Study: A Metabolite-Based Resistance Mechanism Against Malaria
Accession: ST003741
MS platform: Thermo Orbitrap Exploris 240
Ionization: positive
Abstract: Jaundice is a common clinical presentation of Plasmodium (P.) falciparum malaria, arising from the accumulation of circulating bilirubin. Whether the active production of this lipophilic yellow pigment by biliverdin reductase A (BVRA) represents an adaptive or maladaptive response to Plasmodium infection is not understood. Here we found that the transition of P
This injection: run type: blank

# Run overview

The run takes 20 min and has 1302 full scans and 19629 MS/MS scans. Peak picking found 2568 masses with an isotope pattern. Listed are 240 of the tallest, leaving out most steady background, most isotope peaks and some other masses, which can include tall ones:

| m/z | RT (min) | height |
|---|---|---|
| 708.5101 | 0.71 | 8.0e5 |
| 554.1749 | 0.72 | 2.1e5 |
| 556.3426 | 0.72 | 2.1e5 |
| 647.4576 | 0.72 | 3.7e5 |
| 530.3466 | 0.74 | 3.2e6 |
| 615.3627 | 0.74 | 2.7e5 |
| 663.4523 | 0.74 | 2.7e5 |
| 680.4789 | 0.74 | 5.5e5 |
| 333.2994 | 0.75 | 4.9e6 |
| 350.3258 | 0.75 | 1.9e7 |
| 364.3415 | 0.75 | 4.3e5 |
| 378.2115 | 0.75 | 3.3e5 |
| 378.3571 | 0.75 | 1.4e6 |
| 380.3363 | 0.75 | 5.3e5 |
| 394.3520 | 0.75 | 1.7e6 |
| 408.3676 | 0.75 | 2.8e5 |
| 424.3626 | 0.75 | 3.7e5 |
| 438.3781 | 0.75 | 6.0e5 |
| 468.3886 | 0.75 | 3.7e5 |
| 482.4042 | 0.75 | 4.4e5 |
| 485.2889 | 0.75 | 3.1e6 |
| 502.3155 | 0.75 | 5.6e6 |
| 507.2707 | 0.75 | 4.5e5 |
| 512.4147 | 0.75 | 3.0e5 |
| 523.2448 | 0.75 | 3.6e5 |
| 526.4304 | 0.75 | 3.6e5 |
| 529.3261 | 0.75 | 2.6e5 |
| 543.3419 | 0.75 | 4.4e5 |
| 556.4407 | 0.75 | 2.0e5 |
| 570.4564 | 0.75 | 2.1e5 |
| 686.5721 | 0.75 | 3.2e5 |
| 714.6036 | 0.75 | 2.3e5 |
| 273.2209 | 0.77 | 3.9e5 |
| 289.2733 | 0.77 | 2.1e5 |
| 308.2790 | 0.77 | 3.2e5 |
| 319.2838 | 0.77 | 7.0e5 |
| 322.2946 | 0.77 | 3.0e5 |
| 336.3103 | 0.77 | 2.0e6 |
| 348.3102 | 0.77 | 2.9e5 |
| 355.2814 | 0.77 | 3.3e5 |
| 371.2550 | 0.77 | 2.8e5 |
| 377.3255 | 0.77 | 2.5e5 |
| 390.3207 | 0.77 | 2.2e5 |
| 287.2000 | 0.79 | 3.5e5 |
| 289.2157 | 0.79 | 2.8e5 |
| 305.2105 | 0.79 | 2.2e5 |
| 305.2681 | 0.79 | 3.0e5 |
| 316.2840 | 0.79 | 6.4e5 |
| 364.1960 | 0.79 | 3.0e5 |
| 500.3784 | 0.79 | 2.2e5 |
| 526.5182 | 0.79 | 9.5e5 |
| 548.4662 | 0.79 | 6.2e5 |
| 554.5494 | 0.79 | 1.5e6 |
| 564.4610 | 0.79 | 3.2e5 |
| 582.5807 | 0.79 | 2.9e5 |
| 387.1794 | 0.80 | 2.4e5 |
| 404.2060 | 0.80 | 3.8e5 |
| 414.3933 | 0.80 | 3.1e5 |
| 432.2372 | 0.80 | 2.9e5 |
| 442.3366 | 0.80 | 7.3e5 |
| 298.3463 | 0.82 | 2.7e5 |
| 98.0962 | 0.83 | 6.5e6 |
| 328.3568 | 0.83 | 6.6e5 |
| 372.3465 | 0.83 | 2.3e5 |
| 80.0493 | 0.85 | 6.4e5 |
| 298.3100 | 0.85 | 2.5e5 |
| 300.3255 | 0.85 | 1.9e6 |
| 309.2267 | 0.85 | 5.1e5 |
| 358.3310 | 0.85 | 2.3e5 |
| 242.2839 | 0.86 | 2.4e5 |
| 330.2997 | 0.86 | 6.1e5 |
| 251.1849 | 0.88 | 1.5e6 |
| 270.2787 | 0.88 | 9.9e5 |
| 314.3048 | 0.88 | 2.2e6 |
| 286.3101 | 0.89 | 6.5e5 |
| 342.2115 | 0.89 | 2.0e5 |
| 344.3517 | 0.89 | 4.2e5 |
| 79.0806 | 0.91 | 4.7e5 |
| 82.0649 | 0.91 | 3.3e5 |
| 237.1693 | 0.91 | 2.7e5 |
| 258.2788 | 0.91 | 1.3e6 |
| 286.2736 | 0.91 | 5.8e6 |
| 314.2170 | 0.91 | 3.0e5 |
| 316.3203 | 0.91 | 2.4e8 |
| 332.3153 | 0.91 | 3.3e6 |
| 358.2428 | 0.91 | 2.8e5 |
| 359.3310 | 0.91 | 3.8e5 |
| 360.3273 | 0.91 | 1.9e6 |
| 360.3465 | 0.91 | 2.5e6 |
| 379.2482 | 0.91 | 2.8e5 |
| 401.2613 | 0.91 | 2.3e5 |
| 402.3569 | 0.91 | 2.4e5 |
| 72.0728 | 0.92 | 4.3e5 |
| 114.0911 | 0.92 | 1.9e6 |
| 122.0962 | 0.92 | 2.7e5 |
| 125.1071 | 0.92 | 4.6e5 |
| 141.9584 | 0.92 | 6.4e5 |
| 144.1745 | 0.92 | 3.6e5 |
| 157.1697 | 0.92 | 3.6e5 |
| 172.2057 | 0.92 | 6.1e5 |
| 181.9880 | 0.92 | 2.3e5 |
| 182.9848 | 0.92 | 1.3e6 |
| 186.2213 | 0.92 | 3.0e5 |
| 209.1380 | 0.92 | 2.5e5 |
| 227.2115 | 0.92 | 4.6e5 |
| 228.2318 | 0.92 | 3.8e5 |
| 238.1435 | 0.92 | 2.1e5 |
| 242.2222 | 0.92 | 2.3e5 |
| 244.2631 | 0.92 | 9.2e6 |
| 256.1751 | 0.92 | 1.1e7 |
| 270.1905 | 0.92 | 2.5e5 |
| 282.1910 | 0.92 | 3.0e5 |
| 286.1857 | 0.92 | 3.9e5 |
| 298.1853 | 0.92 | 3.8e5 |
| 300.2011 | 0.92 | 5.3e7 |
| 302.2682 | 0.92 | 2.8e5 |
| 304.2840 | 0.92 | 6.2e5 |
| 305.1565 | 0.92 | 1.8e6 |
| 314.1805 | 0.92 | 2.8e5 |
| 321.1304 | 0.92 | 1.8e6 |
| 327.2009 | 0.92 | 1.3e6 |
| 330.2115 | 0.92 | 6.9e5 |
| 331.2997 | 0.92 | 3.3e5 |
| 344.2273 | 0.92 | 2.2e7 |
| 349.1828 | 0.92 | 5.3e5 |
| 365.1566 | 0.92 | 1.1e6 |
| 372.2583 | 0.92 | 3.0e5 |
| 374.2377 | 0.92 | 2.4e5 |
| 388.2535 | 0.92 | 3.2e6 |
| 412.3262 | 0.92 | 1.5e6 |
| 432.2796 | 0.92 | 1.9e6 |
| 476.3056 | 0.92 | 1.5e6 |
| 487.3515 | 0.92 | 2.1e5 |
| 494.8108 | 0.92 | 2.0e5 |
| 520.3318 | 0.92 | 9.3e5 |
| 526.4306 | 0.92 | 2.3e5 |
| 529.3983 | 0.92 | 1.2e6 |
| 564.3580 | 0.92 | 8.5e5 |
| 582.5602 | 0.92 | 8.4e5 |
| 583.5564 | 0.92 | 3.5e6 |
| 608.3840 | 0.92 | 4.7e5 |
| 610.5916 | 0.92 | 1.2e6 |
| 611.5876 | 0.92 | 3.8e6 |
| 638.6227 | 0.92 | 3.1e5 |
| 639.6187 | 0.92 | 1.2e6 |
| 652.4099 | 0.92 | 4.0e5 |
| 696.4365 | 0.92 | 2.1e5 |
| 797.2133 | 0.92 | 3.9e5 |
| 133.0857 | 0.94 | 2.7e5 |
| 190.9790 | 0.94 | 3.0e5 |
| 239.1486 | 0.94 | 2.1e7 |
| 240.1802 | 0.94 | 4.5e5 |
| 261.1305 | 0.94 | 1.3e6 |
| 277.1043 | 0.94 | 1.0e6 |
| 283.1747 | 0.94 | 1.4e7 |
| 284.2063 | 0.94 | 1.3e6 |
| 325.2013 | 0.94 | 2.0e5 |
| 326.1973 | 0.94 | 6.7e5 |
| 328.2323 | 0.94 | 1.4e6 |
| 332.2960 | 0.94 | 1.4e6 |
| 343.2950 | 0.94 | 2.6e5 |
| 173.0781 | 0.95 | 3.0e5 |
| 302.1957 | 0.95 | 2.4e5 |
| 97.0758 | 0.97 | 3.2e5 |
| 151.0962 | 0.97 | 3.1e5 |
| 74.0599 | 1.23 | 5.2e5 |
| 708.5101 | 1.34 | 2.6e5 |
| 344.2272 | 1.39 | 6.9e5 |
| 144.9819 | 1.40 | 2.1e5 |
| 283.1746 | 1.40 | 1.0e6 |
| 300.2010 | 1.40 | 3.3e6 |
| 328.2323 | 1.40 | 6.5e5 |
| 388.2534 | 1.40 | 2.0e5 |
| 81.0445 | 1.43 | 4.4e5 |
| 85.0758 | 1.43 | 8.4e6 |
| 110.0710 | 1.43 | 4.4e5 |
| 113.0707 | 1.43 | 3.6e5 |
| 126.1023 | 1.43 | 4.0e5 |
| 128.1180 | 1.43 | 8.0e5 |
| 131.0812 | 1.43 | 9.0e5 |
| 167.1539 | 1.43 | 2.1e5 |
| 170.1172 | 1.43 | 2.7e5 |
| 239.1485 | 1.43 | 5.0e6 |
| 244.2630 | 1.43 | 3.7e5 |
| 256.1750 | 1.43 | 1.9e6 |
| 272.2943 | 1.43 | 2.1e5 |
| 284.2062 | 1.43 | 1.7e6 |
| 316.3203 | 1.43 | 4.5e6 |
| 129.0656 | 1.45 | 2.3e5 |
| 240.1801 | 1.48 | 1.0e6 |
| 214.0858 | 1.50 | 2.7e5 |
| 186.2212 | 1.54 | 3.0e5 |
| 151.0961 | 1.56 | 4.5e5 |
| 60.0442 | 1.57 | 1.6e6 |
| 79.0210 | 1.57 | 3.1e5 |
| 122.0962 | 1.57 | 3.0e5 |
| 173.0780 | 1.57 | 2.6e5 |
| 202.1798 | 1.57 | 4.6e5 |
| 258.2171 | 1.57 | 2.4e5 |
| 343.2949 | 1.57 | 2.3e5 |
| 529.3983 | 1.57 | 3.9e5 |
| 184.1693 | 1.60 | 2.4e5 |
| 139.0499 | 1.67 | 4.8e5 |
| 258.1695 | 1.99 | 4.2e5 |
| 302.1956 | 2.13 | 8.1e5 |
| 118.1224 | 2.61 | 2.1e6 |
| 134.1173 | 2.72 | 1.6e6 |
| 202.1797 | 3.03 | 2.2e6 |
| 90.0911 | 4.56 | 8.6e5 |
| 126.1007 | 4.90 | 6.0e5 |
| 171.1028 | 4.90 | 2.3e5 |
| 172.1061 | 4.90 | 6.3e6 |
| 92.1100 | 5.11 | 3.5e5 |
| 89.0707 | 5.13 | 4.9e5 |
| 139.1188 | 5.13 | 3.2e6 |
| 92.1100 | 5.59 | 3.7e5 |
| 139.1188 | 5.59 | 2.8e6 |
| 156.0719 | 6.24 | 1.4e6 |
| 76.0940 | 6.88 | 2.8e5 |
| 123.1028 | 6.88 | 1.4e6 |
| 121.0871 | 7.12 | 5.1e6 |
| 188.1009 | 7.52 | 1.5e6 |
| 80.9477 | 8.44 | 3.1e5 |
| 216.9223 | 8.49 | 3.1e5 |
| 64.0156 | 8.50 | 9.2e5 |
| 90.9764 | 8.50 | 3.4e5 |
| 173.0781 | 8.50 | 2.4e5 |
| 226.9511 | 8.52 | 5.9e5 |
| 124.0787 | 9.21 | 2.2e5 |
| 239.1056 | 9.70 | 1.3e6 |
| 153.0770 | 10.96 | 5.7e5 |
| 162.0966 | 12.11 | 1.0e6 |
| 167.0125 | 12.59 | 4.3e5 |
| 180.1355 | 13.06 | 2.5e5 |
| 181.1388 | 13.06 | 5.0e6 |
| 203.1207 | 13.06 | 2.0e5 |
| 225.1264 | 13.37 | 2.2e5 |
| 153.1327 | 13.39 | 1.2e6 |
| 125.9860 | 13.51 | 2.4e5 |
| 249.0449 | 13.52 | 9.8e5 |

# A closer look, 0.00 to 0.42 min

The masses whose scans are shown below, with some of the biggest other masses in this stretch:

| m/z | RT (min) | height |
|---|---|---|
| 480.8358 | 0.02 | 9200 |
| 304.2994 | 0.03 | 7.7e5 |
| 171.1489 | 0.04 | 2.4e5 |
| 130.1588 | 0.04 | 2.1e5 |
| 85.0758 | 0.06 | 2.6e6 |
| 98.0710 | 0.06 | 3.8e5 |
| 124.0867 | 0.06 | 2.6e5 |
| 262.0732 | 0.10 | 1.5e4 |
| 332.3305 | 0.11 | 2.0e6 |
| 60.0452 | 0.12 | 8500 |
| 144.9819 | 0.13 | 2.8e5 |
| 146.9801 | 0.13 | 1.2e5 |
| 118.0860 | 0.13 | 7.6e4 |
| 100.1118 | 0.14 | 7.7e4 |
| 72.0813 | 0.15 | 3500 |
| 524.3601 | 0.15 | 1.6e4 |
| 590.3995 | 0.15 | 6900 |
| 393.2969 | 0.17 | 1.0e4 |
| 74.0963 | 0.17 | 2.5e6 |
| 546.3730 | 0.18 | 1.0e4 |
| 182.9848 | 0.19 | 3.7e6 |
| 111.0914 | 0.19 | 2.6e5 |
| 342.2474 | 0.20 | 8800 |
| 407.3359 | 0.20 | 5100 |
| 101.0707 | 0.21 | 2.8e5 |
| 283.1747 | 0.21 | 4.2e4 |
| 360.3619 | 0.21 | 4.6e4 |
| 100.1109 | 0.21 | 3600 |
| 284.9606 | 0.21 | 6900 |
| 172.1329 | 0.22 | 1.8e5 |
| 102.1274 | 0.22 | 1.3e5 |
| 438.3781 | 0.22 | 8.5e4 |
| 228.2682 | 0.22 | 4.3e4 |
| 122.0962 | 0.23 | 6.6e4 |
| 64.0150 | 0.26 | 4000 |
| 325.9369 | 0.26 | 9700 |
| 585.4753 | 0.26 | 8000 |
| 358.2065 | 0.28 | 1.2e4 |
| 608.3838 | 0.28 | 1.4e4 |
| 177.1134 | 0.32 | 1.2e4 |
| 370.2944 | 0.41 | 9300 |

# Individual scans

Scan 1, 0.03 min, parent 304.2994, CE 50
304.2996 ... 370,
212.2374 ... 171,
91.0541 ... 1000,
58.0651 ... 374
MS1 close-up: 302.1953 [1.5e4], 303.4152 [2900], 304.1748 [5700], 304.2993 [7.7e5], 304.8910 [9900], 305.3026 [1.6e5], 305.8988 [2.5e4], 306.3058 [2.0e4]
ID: Benzododecinium, CCCCCCCCCCCC[N+](C)(C)Cc1ccccc1 or a close isomer (C21H38N, [M]+). (p = 0.97). Likely class: Benzene and substituted derivatives.
Annotated peaks: 304.2996 = C21H38N+ precursor | 212.2374 = C14H30N+ (C7H8 lost) | 91.0541 = C7H7+ | 58.0651 = C3H8N+

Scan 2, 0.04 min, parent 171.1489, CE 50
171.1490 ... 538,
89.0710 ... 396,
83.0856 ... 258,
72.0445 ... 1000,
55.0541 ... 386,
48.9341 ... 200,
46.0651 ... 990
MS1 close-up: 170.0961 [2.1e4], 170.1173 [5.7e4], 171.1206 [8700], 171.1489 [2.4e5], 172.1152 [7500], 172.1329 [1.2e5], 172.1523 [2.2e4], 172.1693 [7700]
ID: C9H18N2O, seen as [M+H]+; assigned to 3-Cyclohexyl-1,1-dimethylurea, CN(C)C(=O)NC1CCCCC1. (p = 0.92). Likely class: Organic carbonic acids and derivatives.
Structure candidates for C9H18N2O [M+H]+, most likely first: 3-Cyclohexyl-1,1-dimethylurea, CN(C)C(=O)NC1CCCCC1 92% | something else 8%
Annotated peaks: 171.1490 = C9H19N2O+ precursor | 89.0710 = C3H9N2O+ (C6H10 lost) | 83.0856 = C6H11+ (C3H8N2O lost) | 72.0445 = C3H6NO+ (C6H13N lost) | 55.0541 = C4H7+ | 46.0651 = C2H8N+

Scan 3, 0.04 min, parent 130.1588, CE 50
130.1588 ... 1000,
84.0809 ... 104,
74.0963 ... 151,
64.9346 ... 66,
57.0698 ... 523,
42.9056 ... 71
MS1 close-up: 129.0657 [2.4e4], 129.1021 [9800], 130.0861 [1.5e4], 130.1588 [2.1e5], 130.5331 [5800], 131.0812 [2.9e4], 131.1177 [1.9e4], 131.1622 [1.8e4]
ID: The ion is C8H20N+. (p = 1.00). Likely class: Organonitrogen compounds.
Annotated peaks: 130.1588 = C8H20N+ precursor | 74.0963 = C4H12N+ (C4H8 lost) | 57.0698 = C4H9+ (C4H11N lost)

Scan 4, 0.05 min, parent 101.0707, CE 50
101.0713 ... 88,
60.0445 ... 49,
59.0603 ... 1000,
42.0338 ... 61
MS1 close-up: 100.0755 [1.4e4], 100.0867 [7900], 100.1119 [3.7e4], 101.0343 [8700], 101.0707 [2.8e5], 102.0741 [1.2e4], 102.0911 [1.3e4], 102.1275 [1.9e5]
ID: C4H9N2O+; most likely C4H8N2O as [M+H]+. No structure assigned. (p = 0.99).
Annotated peaks: 101.0713 = C4H9N2O+ precursor | 60.0445 = C2H6NO+ (C2H3N lost) | 59.0603 = C2H7N2+ (C2H2O lost) | 42.0338 = C2H4N+ (C2H5NO lost)

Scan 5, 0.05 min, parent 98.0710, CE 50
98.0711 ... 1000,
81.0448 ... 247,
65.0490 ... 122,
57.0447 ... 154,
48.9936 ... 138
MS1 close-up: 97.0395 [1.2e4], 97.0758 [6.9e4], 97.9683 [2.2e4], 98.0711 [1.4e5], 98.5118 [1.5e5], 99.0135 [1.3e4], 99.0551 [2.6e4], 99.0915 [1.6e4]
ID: The ion is C4H8N3+. (p = 0.99).
Annotated peaks: 98.0711 = C4H8N3+ precursor | 81.0448 = C4H5N2+ (NH3 lost) | 57.0447 = C2H5N2+ (C2H3N lost)

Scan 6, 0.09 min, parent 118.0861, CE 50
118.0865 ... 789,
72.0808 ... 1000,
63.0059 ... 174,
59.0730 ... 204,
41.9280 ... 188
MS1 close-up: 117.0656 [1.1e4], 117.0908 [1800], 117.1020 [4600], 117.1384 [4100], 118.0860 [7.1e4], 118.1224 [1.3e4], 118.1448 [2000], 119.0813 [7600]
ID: The ion is C5H12NO2+. (p = 1.00). Likely class: Carboxylic acids and derivatives.
Annotated peaks: 118.0865 = C5H12NO2+ precursor | 72.0808 = C4H10N+ (CH2O2 lost)

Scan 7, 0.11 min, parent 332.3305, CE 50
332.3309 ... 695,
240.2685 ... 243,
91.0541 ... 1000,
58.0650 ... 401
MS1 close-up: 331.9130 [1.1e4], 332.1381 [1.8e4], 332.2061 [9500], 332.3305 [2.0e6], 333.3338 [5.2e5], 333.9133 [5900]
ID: The ion is C23H42N+. (p = 1.00). Likely class: Benzene and substituted derivatives.
Annotated peaks: 332.3309 = C23H42N+ precursor | 240.2685 = C16H34N+ (C7H8 lost) | 91.0541 = C7H7+ | 58.0650 = C3H8N+

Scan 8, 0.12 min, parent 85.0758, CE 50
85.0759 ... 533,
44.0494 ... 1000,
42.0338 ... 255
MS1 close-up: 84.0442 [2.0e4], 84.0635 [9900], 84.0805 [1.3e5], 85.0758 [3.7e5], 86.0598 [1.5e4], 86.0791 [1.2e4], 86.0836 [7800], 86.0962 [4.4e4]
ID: The ion is C4H9N2+. (p = 0.98).
Annotated peaks: 85.0759 = C4H9N2+ precursor | 44.0494 = C2H6N+ (C2H3N lost) | 42.0338 = C2H4N+ (C2H5N lost)

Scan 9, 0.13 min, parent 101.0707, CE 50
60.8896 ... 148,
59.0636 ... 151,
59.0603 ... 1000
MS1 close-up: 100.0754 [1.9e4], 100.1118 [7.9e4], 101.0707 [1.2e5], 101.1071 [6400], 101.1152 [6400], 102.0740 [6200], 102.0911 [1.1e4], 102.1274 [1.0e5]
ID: The ion is C4H9N2O+. (p = 0.97).
Annotated peaks: 59.0603 = C2H7N2+ (C2H2O lost)

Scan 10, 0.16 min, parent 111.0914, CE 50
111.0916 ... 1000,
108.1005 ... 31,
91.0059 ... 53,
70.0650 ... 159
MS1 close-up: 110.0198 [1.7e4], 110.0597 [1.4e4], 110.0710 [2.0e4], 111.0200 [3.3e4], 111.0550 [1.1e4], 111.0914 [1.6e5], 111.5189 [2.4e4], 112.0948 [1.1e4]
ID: The ion is C6H11N2+. (p = 0.98).
Annotated peaks: 111.0916 = C6H11N2+ precursor | 70.0650 = C4H8N+ (C2H3N lost)

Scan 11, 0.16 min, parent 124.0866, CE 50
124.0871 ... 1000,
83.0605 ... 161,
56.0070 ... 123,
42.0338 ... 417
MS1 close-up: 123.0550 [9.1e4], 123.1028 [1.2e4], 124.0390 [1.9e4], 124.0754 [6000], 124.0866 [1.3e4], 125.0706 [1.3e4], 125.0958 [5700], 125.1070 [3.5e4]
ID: The ion is C6H10N3+. (p = 0.98).
Annotated peaks: 124.0871 = C6H10N3+ precursor | 83.0605 = C4H7N2+ (C2H3N lost) | 42.0338 = C2H4N+ (C4H6N2 lost)

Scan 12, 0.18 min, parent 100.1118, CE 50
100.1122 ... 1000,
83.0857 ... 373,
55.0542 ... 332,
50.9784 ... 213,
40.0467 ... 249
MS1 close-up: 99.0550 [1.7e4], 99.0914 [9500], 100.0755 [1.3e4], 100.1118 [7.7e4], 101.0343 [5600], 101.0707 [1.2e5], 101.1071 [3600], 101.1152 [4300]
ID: The ion is C6H14N+. (p = 1.00).
Annotated peaks: 100.1122 = C6H14N+ precursor | 83.0857 = C6H11+ (NH3 lost) | 55.0542 = C4H7+ (C2H7N lost)

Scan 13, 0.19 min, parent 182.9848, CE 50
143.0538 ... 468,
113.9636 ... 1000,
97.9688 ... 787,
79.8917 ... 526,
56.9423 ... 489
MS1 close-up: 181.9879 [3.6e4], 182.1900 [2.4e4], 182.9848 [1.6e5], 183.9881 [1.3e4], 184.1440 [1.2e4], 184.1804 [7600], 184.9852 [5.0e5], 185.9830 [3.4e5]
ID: Reads as inorganic or metal-containing ion. (p = 0.65)

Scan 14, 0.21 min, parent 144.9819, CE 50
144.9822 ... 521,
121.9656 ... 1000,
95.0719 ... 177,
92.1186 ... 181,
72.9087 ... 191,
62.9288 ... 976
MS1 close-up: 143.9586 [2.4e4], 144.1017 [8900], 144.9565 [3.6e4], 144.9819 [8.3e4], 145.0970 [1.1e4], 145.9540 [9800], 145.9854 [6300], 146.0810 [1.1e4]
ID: Reads as inorganic or metal-containing ion. (p = 0.65)

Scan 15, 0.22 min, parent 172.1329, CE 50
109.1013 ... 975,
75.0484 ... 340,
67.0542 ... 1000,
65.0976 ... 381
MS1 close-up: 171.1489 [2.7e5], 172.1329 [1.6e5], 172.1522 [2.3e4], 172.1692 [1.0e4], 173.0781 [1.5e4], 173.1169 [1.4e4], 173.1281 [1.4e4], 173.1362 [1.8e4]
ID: The ion is C9H18NO2+. (p = 0.99).
Annotated peaks: 109.1013 = C8H13+ (CH5NO2 lost) | 67.0542 = C5H7+

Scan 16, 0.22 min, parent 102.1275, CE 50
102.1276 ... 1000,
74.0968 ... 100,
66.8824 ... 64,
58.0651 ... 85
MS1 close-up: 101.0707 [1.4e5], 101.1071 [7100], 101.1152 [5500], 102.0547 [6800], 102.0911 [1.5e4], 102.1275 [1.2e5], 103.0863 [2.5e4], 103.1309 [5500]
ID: C6H16N+; most likely C6H15N as [M+H]+. No structure assigned. (p = 0.76). Likely class: Organonitrogen compounds.
Structure candidates for C6H15N [M+H]+, most likely first: Triethylamine, CCN(CC)CC 30% | hexylamine, CCCCCCN 14% | something else 56%
Annotated peaks: 102.1276 = C6H16N+ precursor | 74.0968 = C4H12N+ (C2H4 lost) | 58.0651 = C3H8N+ (C3H8 lost)

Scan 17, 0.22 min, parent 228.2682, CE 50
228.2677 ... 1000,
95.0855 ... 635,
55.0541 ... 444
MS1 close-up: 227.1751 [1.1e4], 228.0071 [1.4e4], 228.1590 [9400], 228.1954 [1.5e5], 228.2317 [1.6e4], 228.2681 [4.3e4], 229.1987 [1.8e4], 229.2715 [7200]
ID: Best ion formula, uncertain: C15H34N+. The spectrum may be mixed.

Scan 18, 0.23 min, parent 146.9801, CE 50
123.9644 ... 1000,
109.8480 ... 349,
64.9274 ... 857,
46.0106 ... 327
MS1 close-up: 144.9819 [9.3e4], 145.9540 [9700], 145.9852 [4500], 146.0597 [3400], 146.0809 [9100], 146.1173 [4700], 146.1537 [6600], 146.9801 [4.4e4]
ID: Reads as inorganic or metal-containing ion. (p = 0.65)

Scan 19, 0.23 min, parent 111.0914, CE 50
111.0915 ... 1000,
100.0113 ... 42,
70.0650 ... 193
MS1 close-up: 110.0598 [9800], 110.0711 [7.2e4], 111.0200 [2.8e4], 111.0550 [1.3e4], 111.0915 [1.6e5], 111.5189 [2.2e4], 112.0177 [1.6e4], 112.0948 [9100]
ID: The ion is C6H11N2+. This scan alone may not settle the call. (p = 0.96).
Annotated peaks: 111.0915 = C6H11N2+ precursor | 70.0650 = C4H8N+ (C2H3N lost)

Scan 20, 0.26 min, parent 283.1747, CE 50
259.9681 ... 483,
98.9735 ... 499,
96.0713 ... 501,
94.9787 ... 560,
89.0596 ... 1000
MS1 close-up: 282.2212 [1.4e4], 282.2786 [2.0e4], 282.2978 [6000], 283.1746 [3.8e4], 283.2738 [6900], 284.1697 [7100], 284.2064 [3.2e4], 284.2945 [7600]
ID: The ion is C12H27O7+. This scan alone may not settle the call. Some main peaks are unassigned, so the spectrum may be mixed.

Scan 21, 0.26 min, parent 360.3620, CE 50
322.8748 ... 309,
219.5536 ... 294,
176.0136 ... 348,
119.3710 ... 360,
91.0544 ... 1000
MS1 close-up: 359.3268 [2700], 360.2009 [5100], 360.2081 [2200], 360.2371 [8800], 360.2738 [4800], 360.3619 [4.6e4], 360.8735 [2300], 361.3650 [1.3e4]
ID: The ion is C25H46N+. Some main peaks are unassigned, so the spectrum may be mixed.

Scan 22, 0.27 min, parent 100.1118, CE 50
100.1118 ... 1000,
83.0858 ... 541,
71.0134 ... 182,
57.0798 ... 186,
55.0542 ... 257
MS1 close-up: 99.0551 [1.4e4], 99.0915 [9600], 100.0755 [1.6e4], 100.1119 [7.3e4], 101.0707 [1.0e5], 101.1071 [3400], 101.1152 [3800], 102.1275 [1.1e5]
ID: The ion is C6H14N+. (p = 1.00). Likely class: Organonitrogen compounds.
Annotated peaks: 100.1118 = C6H14N+ precursor | 83.0858 = C6H11+ (NH3 lost) | 55.0542 = C4H7+ (C2H7N lost)

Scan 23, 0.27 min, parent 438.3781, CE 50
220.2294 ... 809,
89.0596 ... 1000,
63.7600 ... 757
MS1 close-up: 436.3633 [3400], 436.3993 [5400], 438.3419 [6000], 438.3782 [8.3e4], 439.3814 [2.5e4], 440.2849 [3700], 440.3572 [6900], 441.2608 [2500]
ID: Best ion formula, uncertain: C23H52NO6+. This scan alone may not settle the call. Some main peaks are unassigned, so the spectrum may be mixed.

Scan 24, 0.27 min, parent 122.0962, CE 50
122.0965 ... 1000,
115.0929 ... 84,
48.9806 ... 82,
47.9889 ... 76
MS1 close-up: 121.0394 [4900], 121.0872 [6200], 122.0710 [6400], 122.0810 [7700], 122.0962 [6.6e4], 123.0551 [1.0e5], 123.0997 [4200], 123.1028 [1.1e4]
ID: Best ion formula, uncertain: C8H12N+. Another ion of the same compound would help confirm this.

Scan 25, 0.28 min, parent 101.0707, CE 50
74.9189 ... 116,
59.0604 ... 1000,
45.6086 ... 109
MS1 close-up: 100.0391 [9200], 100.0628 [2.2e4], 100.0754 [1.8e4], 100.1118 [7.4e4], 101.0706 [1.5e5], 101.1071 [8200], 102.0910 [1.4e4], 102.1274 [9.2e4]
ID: The ion is C4H9N2O+. (p = 0.99).
Annotated peaks: 59.0604 = C2H7N2+ (C2H2O lost)

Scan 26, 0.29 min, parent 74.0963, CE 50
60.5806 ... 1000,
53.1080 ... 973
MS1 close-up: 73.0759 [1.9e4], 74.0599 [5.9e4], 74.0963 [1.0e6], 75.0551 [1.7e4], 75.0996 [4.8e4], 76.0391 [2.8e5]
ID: The ion is C4H12N+. This scan alone may not settle the call. Some main peaks are unassigned, so the spectrum may be mixed.

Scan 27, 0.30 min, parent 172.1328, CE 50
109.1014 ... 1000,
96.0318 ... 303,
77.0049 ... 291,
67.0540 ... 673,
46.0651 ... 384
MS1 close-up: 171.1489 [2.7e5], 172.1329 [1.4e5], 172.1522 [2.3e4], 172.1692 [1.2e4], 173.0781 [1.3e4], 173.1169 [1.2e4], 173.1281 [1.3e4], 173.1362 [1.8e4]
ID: The ion is C9H18NO2+. (p = 0.99).
Structure candidates for C9H17NO2 [M+H]+, most likely first: 1-Amino-4-ethylcyclohexanecarboxylic acid, CCC1CCC(N)(C(=O)O)CC1 18% | something else 82%
Annotated peaks: 109.1014 = C8H13+ (CH5NO2 lost) | 67.0540 = C5H7+ | 46.0651 = C2H8N+

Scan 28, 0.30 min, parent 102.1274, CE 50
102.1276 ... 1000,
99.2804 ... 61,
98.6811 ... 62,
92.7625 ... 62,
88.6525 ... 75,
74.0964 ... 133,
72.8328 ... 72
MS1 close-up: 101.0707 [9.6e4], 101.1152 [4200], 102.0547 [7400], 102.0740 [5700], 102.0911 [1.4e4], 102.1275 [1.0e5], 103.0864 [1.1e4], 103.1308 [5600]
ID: The ion is C6H16N+. This scan alone may not settle the call.

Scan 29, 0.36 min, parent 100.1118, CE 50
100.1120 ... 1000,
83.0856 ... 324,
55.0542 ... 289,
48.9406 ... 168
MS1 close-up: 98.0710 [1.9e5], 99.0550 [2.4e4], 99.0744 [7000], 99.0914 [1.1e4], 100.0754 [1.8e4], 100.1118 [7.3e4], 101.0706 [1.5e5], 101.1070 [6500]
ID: The ion is C6H14N+. (p = 1.00).
Annotated peaks: 100.1120 = C6H14N+ precursor | 83.0856 = C6H11+ (NH3 lost) | 55.0542 = C4H7+ (C2H7N lost)

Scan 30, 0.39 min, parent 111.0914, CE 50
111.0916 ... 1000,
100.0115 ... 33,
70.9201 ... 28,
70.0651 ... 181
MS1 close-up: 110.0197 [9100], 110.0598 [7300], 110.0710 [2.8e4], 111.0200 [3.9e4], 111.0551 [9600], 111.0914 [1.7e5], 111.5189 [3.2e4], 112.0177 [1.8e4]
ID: The ion is C6H11N2+. (p = 0.98).
Annotated peaks: 111.0916 = C6H11N2+ precursor | 70.0651 = C4H8N+ (C2H3N lost)

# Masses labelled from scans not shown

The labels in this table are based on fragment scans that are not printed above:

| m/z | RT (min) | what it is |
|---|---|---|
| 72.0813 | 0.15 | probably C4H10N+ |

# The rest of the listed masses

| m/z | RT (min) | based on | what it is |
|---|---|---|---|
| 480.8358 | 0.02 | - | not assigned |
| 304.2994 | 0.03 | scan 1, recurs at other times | Benzododecinium or an isomer, C21H38N [M]+, usually a lab contaminant (perhaps background, or a peak's tail) |
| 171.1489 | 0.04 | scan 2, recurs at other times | 3-Cyclohexyl-1,1-dimethylurea, C9H18N2O [M+H]+ (perhaps background, or a peak's tail) |
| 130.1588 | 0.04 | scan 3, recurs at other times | C8H20N+ (perhaps background, or a peak's tail) |
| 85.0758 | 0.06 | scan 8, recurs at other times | C4H9N2+ (perhaps background, or a peak's tail) |
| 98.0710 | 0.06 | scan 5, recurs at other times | C4H8N3+ (perhaps background, or a peak's tail) |
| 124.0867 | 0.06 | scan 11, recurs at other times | C6H10N3+ (perhaps background, or a peak's tail) |
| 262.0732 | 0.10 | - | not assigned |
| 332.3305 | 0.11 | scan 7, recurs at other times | C23H42N+ (perhaps background, or a peak's tail) |
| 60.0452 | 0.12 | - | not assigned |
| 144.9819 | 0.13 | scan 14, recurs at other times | probably an inorganic or metal-containing ion (perhaps background, or a peak's tail) |
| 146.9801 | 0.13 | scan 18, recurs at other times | probably an inorganic or metal-containing ion (perhaps background, or a peak's tail) |
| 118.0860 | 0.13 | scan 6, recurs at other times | C5H12NO2+ (perhaps background, or a peak's tail) |
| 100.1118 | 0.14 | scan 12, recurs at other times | C6H14N+ (perhaps background, or a peak's tail) |
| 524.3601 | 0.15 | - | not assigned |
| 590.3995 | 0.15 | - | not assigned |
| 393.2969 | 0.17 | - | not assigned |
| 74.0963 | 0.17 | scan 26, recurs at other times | probably C4H12N+ (the spectrum may be mixed) (perhaps background, or a peak's tail) |
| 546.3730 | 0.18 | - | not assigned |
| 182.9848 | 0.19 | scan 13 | probably an inorganic or metal-containing ion |
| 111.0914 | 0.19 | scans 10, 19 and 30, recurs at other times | C6H11N2+ (perhaps background, or a peak's tail) |
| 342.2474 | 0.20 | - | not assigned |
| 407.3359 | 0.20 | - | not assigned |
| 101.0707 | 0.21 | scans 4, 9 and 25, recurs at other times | probably C4H8N2O [M+H]+ (perhaps background, or a peak's tail) |
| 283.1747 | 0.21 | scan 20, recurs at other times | probably C12H27O7+ (the spectrum may be mixed) (perhaps background, or a peak's tail) |
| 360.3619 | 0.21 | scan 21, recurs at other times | probably C25H46N+ (the spectrum may be mixed) (perhaps background, or a peak's tail) |
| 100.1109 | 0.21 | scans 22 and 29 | C6H14N+ |
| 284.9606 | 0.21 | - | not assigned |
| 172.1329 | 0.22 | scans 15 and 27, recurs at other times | C9H18NO2+ (perhaps background, or a peak's tail) |
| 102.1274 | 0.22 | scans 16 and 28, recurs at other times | probably C6H15N [M+H]+ (perhaps background, or a peak's tail) |
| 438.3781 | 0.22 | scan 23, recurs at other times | tentatively C23H52NO6+ (the spectrum may be mixed) (perhaps background, or a peak's tail) |
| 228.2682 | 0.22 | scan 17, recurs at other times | tentatively C15H34N+ (the spectrum may be mixed) (perhaps background, or a peak's tail) |
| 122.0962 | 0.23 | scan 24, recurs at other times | tentatively C8H12N+ (perhaps background, or a peak's tail) |
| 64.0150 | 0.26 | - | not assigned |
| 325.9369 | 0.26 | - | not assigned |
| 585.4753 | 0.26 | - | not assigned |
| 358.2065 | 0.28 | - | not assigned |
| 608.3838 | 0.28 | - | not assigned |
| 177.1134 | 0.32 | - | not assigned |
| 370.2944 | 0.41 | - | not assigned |